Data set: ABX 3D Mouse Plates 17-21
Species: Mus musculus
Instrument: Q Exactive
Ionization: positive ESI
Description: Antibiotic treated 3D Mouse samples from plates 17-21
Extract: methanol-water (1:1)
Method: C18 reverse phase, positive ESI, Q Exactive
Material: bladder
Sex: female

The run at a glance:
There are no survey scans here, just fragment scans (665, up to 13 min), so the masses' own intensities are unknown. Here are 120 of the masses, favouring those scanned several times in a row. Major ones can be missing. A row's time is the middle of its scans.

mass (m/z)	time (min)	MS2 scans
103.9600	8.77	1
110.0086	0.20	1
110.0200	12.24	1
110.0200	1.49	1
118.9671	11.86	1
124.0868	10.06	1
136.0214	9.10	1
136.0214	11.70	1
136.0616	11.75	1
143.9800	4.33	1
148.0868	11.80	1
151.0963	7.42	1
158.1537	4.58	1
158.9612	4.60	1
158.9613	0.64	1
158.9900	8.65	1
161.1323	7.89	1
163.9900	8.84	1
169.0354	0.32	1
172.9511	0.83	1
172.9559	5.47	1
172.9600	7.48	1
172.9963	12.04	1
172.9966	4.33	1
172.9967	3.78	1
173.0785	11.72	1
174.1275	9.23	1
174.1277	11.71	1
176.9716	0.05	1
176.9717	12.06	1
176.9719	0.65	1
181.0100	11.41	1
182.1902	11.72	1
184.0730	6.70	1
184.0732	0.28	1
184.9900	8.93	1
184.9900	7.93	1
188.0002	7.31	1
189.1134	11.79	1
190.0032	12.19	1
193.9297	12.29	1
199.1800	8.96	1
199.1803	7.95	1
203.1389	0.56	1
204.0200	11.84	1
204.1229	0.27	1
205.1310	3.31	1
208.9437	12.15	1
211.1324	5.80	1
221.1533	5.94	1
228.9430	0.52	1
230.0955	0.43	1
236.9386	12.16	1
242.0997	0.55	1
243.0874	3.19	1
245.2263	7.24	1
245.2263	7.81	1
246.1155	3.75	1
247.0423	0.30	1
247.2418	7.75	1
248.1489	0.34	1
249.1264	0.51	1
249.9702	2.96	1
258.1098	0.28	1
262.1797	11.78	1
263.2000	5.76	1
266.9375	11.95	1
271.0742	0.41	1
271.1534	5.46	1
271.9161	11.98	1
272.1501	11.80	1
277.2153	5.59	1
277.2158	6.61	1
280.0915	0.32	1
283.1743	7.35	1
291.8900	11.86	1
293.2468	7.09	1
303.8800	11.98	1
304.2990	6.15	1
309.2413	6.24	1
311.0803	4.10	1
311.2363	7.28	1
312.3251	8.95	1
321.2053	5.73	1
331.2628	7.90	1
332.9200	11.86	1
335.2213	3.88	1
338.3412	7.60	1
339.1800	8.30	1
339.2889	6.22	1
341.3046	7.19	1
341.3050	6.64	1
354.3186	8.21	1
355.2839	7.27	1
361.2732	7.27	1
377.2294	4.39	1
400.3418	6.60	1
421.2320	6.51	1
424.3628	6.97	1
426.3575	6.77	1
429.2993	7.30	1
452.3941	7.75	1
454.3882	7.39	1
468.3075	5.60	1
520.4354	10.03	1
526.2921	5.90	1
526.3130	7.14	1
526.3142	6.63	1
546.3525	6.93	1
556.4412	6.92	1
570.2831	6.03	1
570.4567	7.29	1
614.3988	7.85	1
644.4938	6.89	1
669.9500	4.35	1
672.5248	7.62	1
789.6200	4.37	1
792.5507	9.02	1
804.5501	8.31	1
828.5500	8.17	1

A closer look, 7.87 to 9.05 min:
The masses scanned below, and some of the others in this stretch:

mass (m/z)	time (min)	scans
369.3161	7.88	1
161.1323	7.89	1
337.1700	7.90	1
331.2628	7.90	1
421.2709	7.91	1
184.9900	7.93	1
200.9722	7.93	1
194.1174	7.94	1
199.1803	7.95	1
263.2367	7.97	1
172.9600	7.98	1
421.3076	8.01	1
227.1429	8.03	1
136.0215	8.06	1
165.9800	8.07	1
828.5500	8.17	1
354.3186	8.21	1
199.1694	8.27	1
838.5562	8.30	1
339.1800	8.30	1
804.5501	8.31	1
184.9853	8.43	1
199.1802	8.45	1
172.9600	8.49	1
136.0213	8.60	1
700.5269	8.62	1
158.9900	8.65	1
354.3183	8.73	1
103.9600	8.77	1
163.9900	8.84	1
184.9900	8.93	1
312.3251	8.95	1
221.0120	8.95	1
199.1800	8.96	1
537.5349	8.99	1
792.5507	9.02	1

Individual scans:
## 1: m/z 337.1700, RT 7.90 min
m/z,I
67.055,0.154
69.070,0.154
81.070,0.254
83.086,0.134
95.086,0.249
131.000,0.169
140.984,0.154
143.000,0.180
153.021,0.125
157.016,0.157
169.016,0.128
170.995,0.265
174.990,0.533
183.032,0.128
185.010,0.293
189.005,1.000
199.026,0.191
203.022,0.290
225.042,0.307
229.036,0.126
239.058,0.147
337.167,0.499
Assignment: Small ions: 95.086 C7H11+, 83.086 C6H11+, 81.070 C6H9+, 69.070 C5H9+, 67.055 C5H7+.

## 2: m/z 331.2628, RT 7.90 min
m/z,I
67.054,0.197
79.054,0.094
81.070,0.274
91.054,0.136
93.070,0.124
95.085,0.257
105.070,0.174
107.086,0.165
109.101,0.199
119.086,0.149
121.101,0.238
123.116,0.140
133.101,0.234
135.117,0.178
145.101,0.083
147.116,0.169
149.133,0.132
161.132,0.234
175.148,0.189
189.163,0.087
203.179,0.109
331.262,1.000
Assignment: A weak lead: FA 22:4;O, C22H36O3, [M+H-H2O]+.
Assigned peaks: 67.054: C5H7+; 79.054: C6H7+; 81.070: C6H9+; 91.054: C7H7+; 93.070: C7H9+; 95.085: C7H11+; 105.070: C8H9+; 107.086: C8H11+; 109.101: C8H13+; 119.086: C9H11+; 121.101: C9H13+; 123.116: C9H15+; 133.101: C10H13+; 135.117: C10H15+; 145.101: C11H13+; 147.116: C11H15+; 149.133: C11H17+; 161.132: C12H17+; 175.148: C13H19+; 189.163: C14H21+; 203.179: C15H23+; 331.262: precursor

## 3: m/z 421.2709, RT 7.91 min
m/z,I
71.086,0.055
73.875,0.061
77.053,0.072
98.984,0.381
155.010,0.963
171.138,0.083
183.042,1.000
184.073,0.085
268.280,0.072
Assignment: Ion formula probably C21H42O6P+.
Assigned peaks: 71.086: C5H11+; 98.984: H4O4P+; 155.010: C3H8O5P+; 171.138: C10H19O2+; 183.042: C5H12O5P+

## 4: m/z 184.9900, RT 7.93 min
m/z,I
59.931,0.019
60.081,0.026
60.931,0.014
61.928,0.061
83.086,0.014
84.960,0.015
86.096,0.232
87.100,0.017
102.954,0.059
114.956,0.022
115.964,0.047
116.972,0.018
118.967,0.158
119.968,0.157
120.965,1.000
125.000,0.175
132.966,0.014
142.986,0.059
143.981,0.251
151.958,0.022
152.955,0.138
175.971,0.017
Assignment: Likely inorganic or metal-containing ion.

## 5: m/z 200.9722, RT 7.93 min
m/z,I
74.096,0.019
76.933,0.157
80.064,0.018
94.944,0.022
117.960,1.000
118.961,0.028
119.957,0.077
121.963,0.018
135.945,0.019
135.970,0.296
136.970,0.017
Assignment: Likely inorganic or metal-containing ion.

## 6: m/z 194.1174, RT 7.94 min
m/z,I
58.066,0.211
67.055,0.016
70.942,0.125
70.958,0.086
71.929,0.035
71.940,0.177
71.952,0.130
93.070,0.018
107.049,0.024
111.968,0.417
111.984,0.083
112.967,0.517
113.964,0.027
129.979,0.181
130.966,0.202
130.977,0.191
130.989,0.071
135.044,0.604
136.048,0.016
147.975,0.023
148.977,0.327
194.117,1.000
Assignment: Tentatively (4-carboxyphenyl)methyl-trimethylazanium, C[N+](C)(C)Cc1ccc(C(=O)O)cc1 (C11H16NO2, [M]+). Some main peaks are unassigned, so the spectrum may be mixed.

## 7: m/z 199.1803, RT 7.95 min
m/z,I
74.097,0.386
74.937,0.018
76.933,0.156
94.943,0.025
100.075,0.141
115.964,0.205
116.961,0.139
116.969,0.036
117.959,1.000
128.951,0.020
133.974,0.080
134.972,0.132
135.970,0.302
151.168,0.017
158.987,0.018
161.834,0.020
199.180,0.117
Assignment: C11H23N2O+; most likely C11H22N2O as [M+H]+. No structure assigned. Some main peaks are unassigned, so the spectrum may be mixed.

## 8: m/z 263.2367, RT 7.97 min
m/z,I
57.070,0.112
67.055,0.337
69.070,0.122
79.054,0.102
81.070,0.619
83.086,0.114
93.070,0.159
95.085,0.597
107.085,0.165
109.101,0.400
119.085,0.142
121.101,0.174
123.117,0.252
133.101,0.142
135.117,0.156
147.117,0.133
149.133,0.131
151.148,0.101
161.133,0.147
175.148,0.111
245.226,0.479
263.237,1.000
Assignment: Composition C18H31O+; not identified further. Class: Fatty Acyls.
Assigned peaks: 57.070: C4H9+; 67.055: C5H7+; 69.070: C5H9+; 79.054: C6H7+; 81.070: C6H9+; 83.086: C6H11+; 93.070: C7H9+; 95.085: C7H11+; 107.085: C8H11+; 109.101: C8H13+; 119.085: C9H11+; 121.101: C9H13+; 123.117: C9H15+; 133.101: C10H13+; 135.117: C10H15+; 147.117: C11H15+; 149.133: C11H17+; 151.148: C11H19+; 161.133: C12H17+; 175.148: C13H19+ (loss of C5H12O); 245.226: C18H29+ (loss of H2O); 263.237: precursor

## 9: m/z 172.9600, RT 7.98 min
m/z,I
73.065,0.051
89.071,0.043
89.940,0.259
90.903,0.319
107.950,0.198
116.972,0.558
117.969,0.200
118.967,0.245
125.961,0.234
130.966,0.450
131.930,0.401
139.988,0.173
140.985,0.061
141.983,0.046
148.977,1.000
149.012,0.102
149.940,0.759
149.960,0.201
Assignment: Likely inorganic or metal-containing ion.

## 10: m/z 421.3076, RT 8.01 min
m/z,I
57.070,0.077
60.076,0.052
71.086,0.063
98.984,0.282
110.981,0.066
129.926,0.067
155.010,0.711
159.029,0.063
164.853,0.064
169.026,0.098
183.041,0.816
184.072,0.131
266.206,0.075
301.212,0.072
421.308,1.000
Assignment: Ion formula probably C27H42NaO2+. This ion alone may not settle the call.
Assigned peaks: 57.070: C4H9+; 71.086: C5H11+; 169.026: C9H6NaO2+; 183.041: C10H8NaO2+; 421.308: precursor

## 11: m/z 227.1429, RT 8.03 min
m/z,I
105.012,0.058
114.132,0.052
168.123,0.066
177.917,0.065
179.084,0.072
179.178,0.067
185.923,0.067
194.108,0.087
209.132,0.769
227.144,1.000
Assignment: C16H19O+; most likely C16H18O as [M+H]+. No structure assigned. This scan alone may not settle the call.
Assigned peaks: 209.132: C16H17+ (loss of H2O); 227.144: precursor
Ranked candidates for C16H18O [M+H]+: 0.10 OC12C3CCC(C3)C1C1CC2c2ccccc21; 0.90 something else

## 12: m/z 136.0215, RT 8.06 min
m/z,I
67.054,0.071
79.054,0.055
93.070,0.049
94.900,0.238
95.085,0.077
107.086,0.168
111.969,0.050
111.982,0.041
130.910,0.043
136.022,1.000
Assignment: Unassigned.

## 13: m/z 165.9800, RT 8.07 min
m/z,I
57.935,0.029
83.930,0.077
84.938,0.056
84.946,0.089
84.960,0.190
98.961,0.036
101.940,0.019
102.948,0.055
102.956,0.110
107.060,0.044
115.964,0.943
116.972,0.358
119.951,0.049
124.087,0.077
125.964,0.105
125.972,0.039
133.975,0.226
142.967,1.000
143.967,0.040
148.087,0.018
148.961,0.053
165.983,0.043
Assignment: Likely inorganic or metal-containing ion.

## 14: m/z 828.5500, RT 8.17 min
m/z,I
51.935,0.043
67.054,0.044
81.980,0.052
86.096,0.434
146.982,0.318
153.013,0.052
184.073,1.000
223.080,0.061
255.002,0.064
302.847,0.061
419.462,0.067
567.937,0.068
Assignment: Likely the lipid PC 40:9 (C48H78NO8P, [M+H]+).
Assigned peaks: 67.054: C5H7+; 86.096: C5H12N+; 184.073: C5H15NO4P+; 419.462: C30H59+

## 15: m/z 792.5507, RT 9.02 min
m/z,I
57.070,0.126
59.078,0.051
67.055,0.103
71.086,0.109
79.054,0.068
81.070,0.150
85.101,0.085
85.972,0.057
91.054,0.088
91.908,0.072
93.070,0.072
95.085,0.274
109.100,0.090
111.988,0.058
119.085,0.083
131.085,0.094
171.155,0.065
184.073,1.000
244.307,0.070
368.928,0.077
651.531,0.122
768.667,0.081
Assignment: Ion formula probably C45H79NO8P+.
Assigned peaks: 57.070: C4H9+; 67.055: C5H7+; 71.086: C5H11+; 79.054: C6H7+; 81.070: C6H9+; 85.101: C6H13+; 91.054: C7H7+; 93.070: C7H9+; 95.085: C7H11+; 109.100: C8H13+; 119.085: C9H11+; 131.085: C10H11+; 184.073: C5H15NO4P+

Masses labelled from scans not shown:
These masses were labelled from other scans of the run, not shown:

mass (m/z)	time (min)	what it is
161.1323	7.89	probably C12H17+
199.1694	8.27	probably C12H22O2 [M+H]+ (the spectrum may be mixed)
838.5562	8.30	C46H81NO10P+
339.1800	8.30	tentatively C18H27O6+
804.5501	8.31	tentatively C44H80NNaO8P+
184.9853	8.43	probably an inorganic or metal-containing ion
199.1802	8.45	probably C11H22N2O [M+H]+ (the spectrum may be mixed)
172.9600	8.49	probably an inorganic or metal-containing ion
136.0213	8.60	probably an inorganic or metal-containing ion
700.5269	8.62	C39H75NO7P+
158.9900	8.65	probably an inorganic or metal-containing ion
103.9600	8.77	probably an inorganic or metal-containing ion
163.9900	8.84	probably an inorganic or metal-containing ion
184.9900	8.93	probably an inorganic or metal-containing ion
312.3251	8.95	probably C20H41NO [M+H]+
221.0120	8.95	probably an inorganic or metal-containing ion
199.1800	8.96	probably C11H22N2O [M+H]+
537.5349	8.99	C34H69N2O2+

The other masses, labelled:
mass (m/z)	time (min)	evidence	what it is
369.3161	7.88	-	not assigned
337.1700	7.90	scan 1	not assigned
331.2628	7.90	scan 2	tentatively FA 22:4;O, C22H36O3 [M+H-H2O]+
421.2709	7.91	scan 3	tentatively C21H42O6P+
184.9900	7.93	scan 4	probably an inorganic or metal-containing ion
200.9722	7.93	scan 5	probably an inorganic or metal-containing ion
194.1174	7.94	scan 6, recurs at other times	tentatively (4-carboxyphenyl)methyl-trimethylazanium, C11H16NO2 [M]+ (the spectrum may be mixed), usually a lab contaminant (perhaps background, or a peak's tail)
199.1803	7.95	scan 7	probably C11H22N2O [M+H]+ (the spectrum may be mixed)
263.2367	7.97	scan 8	C18H31O+
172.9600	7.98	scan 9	probably an inorganic or metal-containing ion
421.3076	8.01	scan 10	tentatively C27H42NaO2+
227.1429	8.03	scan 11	probably C16H18O [M+H]+
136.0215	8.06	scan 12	not assigned
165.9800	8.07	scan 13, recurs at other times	probably an inorganic or metal-containing ion (perhaps background, or a peak's tail)
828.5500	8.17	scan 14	likely PC 40:9, C48H78NO8P [M+H]+
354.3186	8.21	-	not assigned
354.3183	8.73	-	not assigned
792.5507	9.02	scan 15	tentatively C45H79NO8P+